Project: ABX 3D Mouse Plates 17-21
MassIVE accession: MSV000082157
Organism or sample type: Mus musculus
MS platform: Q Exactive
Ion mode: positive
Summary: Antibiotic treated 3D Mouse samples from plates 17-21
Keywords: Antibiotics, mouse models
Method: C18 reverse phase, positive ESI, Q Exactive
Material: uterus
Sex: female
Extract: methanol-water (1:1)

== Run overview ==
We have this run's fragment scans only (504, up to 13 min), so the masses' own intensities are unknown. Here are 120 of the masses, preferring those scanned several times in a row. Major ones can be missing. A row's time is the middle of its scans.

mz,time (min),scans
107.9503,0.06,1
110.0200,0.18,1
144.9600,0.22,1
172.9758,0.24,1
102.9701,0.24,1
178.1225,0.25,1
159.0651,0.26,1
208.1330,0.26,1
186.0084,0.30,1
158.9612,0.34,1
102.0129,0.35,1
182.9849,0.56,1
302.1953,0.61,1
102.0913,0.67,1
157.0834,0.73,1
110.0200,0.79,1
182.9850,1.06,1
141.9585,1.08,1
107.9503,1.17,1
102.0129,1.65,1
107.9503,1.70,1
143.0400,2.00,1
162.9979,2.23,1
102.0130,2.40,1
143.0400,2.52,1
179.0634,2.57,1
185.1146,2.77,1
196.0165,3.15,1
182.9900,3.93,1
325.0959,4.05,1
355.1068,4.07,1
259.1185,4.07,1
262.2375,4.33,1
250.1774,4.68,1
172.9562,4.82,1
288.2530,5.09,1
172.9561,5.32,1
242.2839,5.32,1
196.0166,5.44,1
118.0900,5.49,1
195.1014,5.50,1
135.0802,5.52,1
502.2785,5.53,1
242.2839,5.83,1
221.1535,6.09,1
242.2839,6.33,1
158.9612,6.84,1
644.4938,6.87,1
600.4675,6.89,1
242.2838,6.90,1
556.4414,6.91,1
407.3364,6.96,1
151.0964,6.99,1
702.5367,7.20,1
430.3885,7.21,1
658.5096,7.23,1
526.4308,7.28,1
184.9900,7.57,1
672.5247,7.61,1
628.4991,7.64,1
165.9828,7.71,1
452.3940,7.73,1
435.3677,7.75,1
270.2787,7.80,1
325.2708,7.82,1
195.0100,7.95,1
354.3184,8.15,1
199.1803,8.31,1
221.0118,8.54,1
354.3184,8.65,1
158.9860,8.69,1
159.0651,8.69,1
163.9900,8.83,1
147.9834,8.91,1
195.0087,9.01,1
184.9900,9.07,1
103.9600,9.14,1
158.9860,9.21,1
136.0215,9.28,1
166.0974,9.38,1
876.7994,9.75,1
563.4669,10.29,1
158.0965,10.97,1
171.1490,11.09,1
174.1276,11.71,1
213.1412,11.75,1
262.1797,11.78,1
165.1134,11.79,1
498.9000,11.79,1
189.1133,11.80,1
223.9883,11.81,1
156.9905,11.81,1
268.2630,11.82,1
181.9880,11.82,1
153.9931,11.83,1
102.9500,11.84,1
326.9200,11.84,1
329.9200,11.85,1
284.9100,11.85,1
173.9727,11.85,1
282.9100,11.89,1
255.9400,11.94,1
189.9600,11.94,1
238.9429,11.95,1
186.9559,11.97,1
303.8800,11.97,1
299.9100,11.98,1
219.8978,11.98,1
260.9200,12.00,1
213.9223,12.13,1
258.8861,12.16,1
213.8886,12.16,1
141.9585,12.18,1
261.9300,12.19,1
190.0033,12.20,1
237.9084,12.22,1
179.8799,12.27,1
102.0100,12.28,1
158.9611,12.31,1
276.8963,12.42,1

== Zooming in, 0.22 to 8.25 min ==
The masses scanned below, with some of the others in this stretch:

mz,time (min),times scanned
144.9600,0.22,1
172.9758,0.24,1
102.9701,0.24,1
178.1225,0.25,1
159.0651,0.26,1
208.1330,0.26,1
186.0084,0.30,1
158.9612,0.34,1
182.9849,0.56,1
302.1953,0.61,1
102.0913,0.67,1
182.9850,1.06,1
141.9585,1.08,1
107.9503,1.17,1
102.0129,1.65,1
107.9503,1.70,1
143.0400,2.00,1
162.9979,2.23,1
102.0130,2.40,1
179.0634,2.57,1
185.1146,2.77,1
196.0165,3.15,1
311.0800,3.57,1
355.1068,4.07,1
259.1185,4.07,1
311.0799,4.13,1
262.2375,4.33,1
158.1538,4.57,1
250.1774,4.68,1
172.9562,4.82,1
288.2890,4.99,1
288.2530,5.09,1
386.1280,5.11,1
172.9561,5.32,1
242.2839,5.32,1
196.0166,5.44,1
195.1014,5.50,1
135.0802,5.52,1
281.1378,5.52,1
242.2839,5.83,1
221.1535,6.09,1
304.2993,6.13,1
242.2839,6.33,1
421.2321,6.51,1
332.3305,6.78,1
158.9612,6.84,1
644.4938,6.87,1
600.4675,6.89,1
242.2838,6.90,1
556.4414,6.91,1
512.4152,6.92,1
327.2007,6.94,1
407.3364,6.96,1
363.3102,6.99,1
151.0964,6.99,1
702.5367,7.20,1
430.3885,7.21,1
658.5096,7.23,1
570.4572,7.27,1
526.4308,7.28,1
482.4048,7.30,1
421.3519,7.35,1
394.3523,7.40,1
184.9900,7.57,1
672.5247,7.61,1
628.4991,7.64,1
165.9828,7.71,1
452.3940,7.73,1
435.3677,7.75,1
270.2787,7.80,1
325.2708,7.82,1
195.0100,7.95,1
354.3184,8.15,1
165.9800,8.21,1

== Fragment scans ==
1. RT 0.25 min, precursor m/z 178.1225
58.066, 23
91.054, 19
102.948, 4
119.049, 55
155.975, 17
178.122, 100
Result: The ion is C11H16NO+. Confidence 1.00.
Peak assignments: 58.066 = C3H8N+; 91.054 = C7H7+; 119.049 = C8H7O+; 178.122 = C11H16NO+ precursor
Ranked candidates for C11H16NO [M]+: (3-formylphenyl)methyl-trimethylazanium, C[N+](C)(C)Cc1cccc(C=O)c1 (17%); (2-formylphenyl)methyl-trimethylazanium, C[N+](C)(C)Cc1ccccc1C=O (17%); trimethyl(phenacyl)azanium, C[N+](C)(C)CC(=O)c1ccccc1 (16%); (4-formylphenyl)methyl-trimethylazanium, C[N+](C)(C)Cc1ccc(C=O)cc1 (4%); something else (46%)

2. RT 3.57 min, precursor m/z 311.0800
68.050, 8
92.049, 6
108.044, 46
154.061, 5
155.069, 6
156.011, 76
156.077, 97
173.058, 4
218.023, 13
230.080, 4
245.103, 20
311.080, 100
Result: Sulfadimethoxine, C12H14N4O4S, [M+H]+, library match (level 2). SMILES COc1cc(NS(=O)(=O)c2ccc(N)cc2)nc(OC)n1 Could also be Sulfadoxine (COc1ncnc(NS(=O)(=O)c2ccc(N)cc2)c1OC). Compound class: Benzenoids > Benzene and substituted derivatives.
Peak assignments: 92.049 = C6H6N+; 108.044 = C6H6NO+; 154.061 = C6H8N3O2+; 156.011 = C6H6NO2S+; 156.077 = C6H10N3O2+; 218.023 = C6H8N3O4S+; 245.103 = C12H13N4O2+; 311.080 = C12H15N4O4S+ precursor

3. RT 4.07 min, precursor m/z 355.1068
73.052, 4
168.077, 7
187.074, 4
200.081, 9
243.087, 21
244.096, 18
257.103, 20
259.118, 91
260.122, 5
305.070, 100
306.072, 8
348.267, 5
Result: Ion C14H19N4O5S+, likely [M+H]+ of C14H18N4O5S; structure open. Confidence 0.96.
Peak assignments: 168.077 = C7H10N3O2+; 200.081 = C11H10N3O+; 243.087 = C12H11N4O2+; 244.096 = C12H12N4O2+•; 257.103 = C13H13N4O2+; 259.118 = C13H15N4O2+; 305.070 = C13H13N4O3S+

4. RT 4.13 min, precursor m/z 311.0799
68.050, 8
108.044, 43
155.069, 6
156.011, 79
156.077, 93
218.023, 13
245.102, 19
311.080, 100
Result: Neutral formula C12H14N4O4S ([M+H]+); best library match Sulfadimethoxine, SMILES COc1cc(NS(=O)(=O)c2ccc(N)cc2)nc(OC)n1. Ambiguous: Sulfadoxine (COc1ncnc(NS(=O)(=O)c2ccc(N)cc2)c1OC) fits too. (Benzenoids / Benzene and substituted derivatives).
Peak assignments: 108.044 = C6H6NO+; 156.011 = C6H6NO2S+; 156.077 = C6H10N3O2+; 218.023 = C6H8N3O4S+; 245.102 = C12H13N4O2+; 311.080 = C12H15N4O4S+ precursor

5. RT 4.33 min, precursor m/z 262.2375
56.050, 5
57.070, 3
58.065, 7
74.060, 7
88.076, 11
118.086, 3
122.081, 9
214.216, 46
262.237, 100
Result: The ion is C14H32NO3+. Confidence 0.98.
Peak assignments: 56.050 = C3H6N+; 57.070 = C4H9+; 58.065 = C3H8N+; 74.060 = C3H8NO+; 88.076 = C4H10NO+; 118.086 = C5H12NO2+; 122.081 = C4H12NO3+; 214.216 = C13H28NO+; 262.237 = C14H32NO3+ precursor

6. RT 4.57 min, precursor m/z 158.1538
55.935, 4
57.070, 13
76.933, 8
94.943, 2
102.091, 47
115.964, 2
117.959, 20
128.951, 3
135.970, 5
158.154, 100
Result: Ion C9H20NO+, likely [M+H]+ of C9H19NO; structure open. Confidence 0.93.
Peak assignments: 57.070 = C4H9+; 102.091 = C5H12NO+; 158.154 = C9H20NO+ precursor

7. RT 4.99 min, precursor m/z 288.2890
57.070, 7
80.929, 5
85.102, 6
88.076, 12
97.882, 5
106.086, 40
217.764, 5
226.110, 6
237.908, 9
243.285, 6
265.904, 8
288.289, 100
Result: The ion is C17H38NO2+. Confidence 0.98.
Peak assignments: 57.070 = C4H9+; 85.102 = C6H13+; 88.076 = C4H10NO+; 106.086 = C4H12NO2+; 288.289 = C17H38NO2+ precursor

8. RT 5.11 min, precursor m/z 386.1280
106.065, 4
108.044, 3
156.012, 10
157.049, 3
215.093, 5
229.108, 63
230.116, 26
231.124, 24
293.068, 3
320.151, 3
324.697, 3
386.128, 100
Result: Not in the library, but it fragments like Sulfapyrazole (Cc1cc(NS(=O)(=O)c2ccc(N)cc2)n(-c2ccccc2)n1) offset by +57.0215 = +C2H3NO. So [M+H]+ of C18H19N5O3S. The formula is firmer than the structure.
Peak assignments: 106.065 = C7H8N+; 108.044 = C6H6NO+; 156.012 = C6H6NO2S+; 215.093 = C11H11N4O+; 229.108 = C12H13N4O+; 230.116 = C12H14N4O+•; 231.124 = C12H15N4O+; 386.128 = C18H20N5O3S+ precursor

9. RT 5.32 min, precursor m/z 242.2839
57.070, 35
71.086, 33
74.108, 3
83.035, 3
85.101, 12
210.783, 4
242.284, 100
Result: The ion is C16H36N+. Confidence 1.00. Likely class: Organonitrogen compounds.
Peak assignments: 57.070 = C4H9+; 71.086 = C5H11+; 85.101 = C6H13+; 242.284 = C16H36N+ precursor

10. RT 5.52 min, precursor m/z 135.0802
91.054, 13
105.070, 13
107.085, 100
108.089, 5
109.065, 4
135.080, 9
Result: The ion is C9H11O+. Confidence 1.00. Likely class: Benzene and substituted derivatives.
Peak assignments: 91.054 = C7H7+; 105.070 = C8H9+; 107.085 = C8H11+; 109.065 = C7H9O+; 135.080 = C9H11O+ precursor

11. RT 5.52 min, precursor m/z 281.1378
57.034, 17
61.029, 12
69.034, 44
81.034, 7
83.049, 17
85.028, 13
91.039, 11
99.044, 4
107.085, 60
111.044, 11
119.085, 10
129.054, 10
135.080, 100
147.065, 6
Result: The ion is C15H21O5+. Confidence 1.00.
Peak assignments: 57.034 = C3H5O+; 61.029 = C2H5O2+; 69.034 = C4H5O+; 81.034 = C5H5O+; 83.049 = C5H7O+; 85.028 = C4H5O2+; 91.039 = C3H7O3+; 99.044 = C5H7O2+; 107.085 = C8H11+; 111.044 = C6H7O2+; 119.085 = C9H11+; 129.054 = C6H9O3+; 135.080 = C9H11O+; 147.065 = C6H11O4+
Ranked candidates for C15H22O6 [M+H-H2O]+: Cc1ccc(C2OC(CO)C(O)C(C(O)CO)O2)cc1C (27%); Cc1ccc(C2OCC(O)C(C(O)C(O)CO)O2)cc1C (9%); Cc1ccc(C2OCC(O)C(C(O)C(O)CO)O2)c(C)c1 (7%); something else (57%)

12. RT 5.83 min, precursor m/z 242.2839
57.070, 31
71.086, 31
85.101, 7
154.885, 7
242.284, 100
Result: The ion is C16H36N+. Confidence 1.00. Likely class: Organonitrogen compounds.
Peak assignments: 57.070 = C4H9+; 71.086 = C5H11+; 85.101 = C6H13+; 242.284 = C16H36N+ precursor

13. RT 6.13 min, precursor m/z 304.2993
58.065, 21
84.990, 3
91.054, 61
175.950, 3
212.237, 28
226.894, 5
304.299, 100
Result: [M]+ of C21H38N: Benzododecinium, CCCCCCCCCCCC[N+](C)(C)Cc1ccccc1, or an isomer much like it. Confidence 0.97. Likely class: Benzene and substituted derivatives.
Peak assignments: 58.065 = C3H8N+; 91.054 = C7H7+; 212.237 = C14H30N+; 304.299 = C21H38N+ precursor

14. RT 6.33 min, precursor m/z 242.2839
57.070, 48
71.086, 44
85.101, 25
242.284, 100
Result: The ion is C16H36N+. Confidence 1.00. Likely class: Organonitrogen compounds.
Peak assignments: 57.070 = C4H9+; 71.086 = C5H11+; 85.101 = C6H13+; 242.284 = C16H36N+ precursor

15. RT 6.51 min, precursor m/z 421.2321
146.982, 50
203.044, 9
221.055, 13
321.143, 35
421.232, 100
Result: Ion C18H39NaO7P+, likely [M+Na]+ of C18H39O7P; structure open. Confidence 1.00. Likely class: Organic phosphoric acids and derivatives.
Peak assignments: 146.982 = C2H5NaO4P+; 203.044 = C6H13NaO4P+; 221.055 = C6H15NaO5P+; 321.143 = C12H27NaO6P+; 421.232 = C18H39NaO7P+ precursor
Ranked candidates for C18H39O7P [M+Na]+: Tri(butoxyethyl)phosphate, CCCCOCCOP(=O)(OCCOCCCC)OCCOCCCC (17%); something else (83%)

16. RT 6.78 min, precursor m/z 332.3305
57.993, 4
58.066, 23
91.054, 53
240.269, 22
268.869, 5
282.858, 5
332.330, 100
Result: [M]+ of C23H42N: Benzyl-dimethyl-tetradecylammonium, CCCCCCCCCCCCCC[N+](C)(C)Cc1ccccc1, or an isomer much like it. Confidence 0.95. Likely class: Benzene and substituted derivatives.
Peak assignments: 58.066 = C3H8N+; 91.054 = C7H7+; 240.269 = C16H34N+; 332.330 = C23H42N+ precursor

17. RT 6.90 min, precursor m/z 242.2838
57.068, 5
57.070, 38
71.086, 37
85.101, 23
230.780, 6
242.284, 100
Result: The ion is C16H36N+. Confidence 1.00. Likely class: Organonitrogen compounds.
Peak assignments: 57.070 = C4H9+; 71.086 = C5H11+; 85.101 = C6H13+; 242.284 = C16H36N+ precursor

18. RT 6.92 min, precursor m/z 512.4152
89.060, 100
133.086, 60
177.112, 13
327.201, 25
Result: Ion C26H58NO8+, likely [M+NH4]+ of C26H54O8; structure open. Confidence 0.96. Likely class: Organooxygen compounds.
Peak assignments: 89.060 = C4H9O2+; 133.086 = C6H13O3+; 177.112 = C8H17O4+; 327.201 = C14H31O8+

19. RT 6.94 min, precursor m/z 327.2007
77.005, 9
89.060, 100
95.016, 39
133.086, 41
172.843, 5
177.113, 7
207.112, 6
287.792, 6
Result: Best structure, with high confidence: heptaethylene glycol, OCCOCCOCCOCCOCCOCCOCCO (C14H30O8, [M+H]+). Confidence 0.96. Likely class: Organooxygen compounds.
Peak assignments: 89.060 = C4H9O2+; 133.086 = C6H13O3+; 177.113 = C8H17O4+
Ranked candidates for C14H30O8 [M+H]+: heptaethylene glycol, OCCOCCOCCOCCOCCOCCOCCO (96%); something else (4%)

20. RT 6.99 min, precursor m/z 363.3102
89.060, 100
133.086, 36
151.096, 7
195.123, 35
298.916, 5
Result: Ion C20H43O5+, likely [M+H]+ of C20H42O5; structure open. Confidence 0.98. Likely class: Organooxygen compounds.
Peak assignments: 151.096 = C6H15O4+; 195.123 = C8H19O5+

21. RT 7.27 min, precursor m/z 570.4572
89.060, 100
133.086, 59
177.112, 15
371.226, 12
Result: Ion C29H64NO9+, likely [M+NH4]+ of C29H60O9; structure open. Confidence 0.96. Likely class: Organooxygen compounds.
Peak assignments: 89.060 = C4H9O2+; 133.086 = C6H13O3+; 177.112 = C8H17O4+; 371.226 = C16H35O9+
Ranked candidates for C29H60O9 [M+NH4]+: CCCCCCCCCCCC(C)OCCOCCOCCOCCOCCOCCOCCOCCO (26%); CCCCCCCCCCCCCOCCOCCOCCOCCOCCOCCOCCOCCO (14%); CCCCCCCCCCC(CC)OCCOCCOCCOCCOCCOCCOCCOCCO (in silico) (4%); CCCCCCC(CCCCCC)OCCOCCOCCOCCOCCOCCOCCOCCO (in silico) (3%); something else (53%)

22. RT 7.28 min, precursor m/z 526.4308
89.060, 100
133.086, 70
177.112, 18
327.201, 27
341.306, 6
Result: Ion C27H60NO8+, likely [M+NH4]+ of C27H56O8; structure open. Confidence 0.97. Likely class: Organooxygen compounds.
Peak assignments: 327.201 = C14H31O8+
Ranked candidates for C27H56O8 [M+NH4]+: CCCCCCCCCCCCCOCCOCCOCCOCCOCCOCCOCCO (19%); CCCCCCCCCCCC(C)OCCOCCOCCOCCOCCOCCOCCO (in silico) (10%); something else (71%)

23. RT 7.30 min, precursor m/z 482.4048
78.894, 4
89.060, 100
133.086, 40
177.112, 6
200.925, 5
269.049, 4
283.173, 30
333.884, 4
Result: Ion C25H56NO7+, likely [M+NH4]+ of C25H52O7; structure open. Confidence 0.92. Likely class: Organooxygen compounds.
Ranked candidates for C25H52O7 [M+NH4]+: CCCCCCCCCCCCCOCCOCCOCCOCCOCCOCCO (28%); CCCCCCCCCCCC(C)OCCOCCOCCOCCOCCOCCO (in silico) (6%); something else (66%)

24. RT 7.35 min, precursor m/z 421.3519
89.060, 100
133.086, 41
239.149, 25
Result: Ion C23H49O6+, likely [M+H]+ of C23H48O6; structure open. Confidence 0.99. Likely class: Organooxygen compounds.
Peak assignments: 239.149 = C10H23O6+
Ranked candidates for C23H48O6 [M+H]+: 2-[2-[2-[2-(2-tridecoxyethoxy)ethoxy]ethoxy]ethoxy]ethanol, CCCCCCCCCCCCCOCCOCCOCCOCCOCCO (16%); CCCCCCCCCCCC(C)OCCOCCOCCOCCOCCO (in silico) (8%); something else (76%)

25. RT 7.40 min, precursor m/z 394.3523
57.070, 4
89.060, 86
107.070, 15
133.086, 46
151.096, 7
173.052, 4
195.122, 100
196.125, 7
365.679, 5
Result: Ion C21H48NO5+, likely [M+NH4]+ of C21H44O5; structure open. Confidence 0.98. Likely class: Organooxygen compounds.
Peak assignments: 57.070 = C4H9+; 107.070 = C4H11O3+; 151.096 = C6H15O4+; 195.122 = C8H19O5+
Ranked candidates for C21H44O5 [M+NH4]+: 2-[2-[2-(2-tridecoxyethoxy)ethoxy]ethoxy]ethanol, CCCCCCCCCCCCCOCCOCCOCCOCCO (13%); 2-[2-[2-(2-tridecan-7-yloxyethoxy)ethoxy]ethoxy]ethanol, CCCCCCC(CCCCCC)OCCOCCOCCOCCO (6%); CCCCCCCCCCCC(C)OCCOCCOCCOCCO (in silico) (4%); something else (77%)

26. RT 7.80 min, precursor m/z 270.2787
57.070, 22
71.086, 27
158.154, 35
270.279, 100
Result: Ion C17H36NO+, likely [M+H]+ of C17H35NO; structure open. Confidence 0.97.
Peak assignments: 57.070 = C4H9+; 71.086 = C5H11+; 158.154 = C9H20NO+; 270.279 = C17H36NO+ precursor
Ranked candidates for C17H35NO [M+H]+: N,N-bis(2-ethylhexyl)formamide, CCCCC(CC)CN(C=O)CC(CC)CCCC (28%); N,N-dioctylformamide, CCCCCCCCN(C=O)CCCCCCCC (6%); N-octylnonanamide, CCCCCCCCNC(=O)CCCCCCCC (4%); something else (62%)

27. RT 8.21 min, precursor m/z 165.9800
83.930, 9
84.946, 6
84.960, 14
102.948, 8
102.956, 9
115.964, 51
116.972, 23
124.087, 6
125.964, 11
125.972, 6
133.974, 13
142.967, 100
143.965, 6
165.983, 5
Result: Reads as inorganic or metal-containing ion. Confidence 0.80.

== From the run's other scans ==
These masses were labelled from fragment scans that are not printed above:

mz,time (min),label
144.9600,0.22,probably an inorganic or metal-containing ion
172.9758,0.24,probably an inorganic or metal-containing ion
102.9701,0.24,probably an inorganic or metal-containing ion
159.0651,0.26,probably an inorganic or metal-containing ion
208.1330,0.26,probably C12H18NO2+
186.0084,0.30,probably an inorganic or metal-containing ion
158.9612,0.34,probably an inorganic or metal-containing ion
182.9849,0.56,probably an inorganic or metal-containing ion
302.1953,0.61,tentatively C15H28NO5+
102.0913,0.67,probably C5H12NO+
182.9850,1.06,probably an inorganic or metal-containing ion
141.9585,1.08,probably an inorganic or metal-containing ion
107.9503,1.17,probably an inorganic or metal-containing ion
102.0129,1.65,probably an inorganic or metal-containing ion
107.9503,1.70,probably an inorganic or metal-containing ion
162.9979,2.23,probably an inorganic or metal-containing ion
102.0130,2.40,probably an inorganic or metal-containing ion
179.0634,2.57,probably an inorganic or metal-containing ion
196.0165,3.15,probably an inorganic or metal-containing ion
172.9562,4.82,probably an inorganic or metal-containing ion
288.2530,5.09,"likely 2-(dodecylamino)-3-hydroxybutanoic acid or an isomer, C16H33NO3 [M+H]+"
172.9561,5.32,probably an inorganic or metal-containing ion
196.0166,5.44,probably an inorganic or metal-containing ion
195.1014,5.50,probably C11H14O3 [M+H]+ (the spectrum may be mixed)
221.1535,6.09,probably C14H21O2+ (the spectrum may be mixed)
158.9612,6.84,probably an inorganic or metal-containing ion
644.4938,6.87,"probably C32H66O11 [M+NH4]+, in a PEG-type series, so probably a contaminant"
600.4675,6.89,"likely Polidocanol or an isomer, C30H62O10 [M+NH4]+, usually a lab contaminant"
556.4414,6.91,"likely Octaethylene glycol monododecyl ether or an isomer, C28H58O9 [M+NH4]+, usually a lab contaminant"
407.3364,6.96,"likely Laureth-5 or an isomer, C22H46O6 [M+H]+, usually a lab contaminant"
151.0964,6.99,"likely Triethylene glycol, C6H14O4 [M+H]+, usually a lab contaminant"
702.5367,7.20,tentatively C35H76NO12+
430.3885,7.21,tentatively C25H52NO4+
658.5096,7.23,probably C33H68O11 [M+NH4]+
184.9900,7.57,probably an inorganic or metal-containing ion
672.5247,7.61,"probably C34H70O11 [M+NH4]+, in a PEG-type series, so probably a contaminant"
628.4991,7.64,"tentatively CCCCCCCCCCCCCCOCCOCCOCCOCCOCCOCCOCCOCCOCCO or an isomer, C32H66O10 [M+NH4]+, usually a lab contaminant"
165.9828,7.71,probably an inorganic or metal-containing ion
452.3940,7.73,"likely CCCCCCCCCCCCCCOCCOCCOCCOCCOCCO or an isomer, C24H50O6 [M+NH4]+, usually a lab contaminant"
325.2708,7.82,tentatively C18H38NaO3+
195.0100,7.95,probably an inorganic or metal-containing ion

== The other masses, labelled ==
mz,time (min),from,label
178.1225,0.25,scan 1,C11H16NO+
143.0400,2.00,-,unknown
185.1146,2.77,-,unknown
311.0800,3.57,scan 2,"putatively Sulfadimethoxine or an isomer, C12H14N4O4S [M+H]+, often an added standard"
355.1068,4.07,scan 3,probably C14H18N4O5S [M+H]+
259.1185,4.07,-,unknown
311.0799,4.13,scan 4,"putatively Sulfadimethoxine or an isomer, C12H14N4O4S [M+H]+, often an added standard"
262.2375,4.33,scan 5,C14H32NO3+
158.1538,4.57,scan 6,probably C9H19NO [M+H]+
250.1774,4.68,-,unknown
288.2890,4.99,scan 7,C17H38NO2+
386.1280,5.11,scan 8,probably C18H19N5O3S [M+H]+
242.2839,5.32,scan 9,C16H36N+
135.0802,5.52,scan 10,C9H11O+
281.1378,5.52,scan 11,C15H21O5+
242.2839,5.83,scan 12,C16H36N+
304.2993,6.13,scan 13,"Benzododecinium or an isomer, C21H38N [M]+, usually a lab contaminant"
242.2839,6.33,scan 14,C16H36N+
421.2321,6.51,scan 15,probably C18H39O7P [M+Na]+
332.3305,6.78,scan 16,"Benzyl-dimethyl-tetradecylammonium or an isomer, C23H42N [M]+, usually a lab contaminant"
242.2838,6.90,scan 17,C16H36N+
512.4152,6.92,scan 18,"probably C26H54O8 [M+NH4]+, in a PEG-type series, so probably a contaminant"
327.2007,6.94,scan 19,"heptaethylene glycol, C14H30O8 [M+H]+, usually a lab contaminant"
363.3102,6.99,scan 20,probably C20H42O5 [M+H]+
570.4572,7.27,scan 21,"probably C29H60O9 [M+NH4]+, in a PEG-type series, so probably a contaminant"
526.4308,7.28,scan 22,"probably C27H56O8 [M+NH4]+, in a PEG-type series, so probably a contaminant"
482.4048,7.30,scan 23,"probably C25H52O7 [M+NH4]+, in a PEG-type series, so probably a contaminant"
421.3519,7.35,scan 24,probably C23H48O6 [M+H]+
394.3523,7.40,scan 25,"probably C21H44O5 [M+NH4]+, in a PEG-type series, so probably a contaminant"
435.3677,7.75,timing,"probably [M+H]+ of the molecule that gives 452.3940 (likely CCCCCCCCCCCCCCOCCOCCOCCOCCOCCO or an isomer), usually a lab contaminant"
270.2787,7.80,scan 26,probably C17H35NO [M+H]+
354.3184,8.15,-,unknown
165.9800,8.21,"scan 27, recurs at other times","probably an inorganic or metal-containing ion (perhaps background, or a peak's tail)"

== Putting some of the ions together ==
- At 7.73 min, 2 masses probably come from one molecule, likely CCCCCCCCCCCCCCOCCOCCOCCOCCOCCO or an isomer (C24H50O6), usually a lab contaminant: 452.3940 [M+NH4]+ and 435.3677 [M+H]+.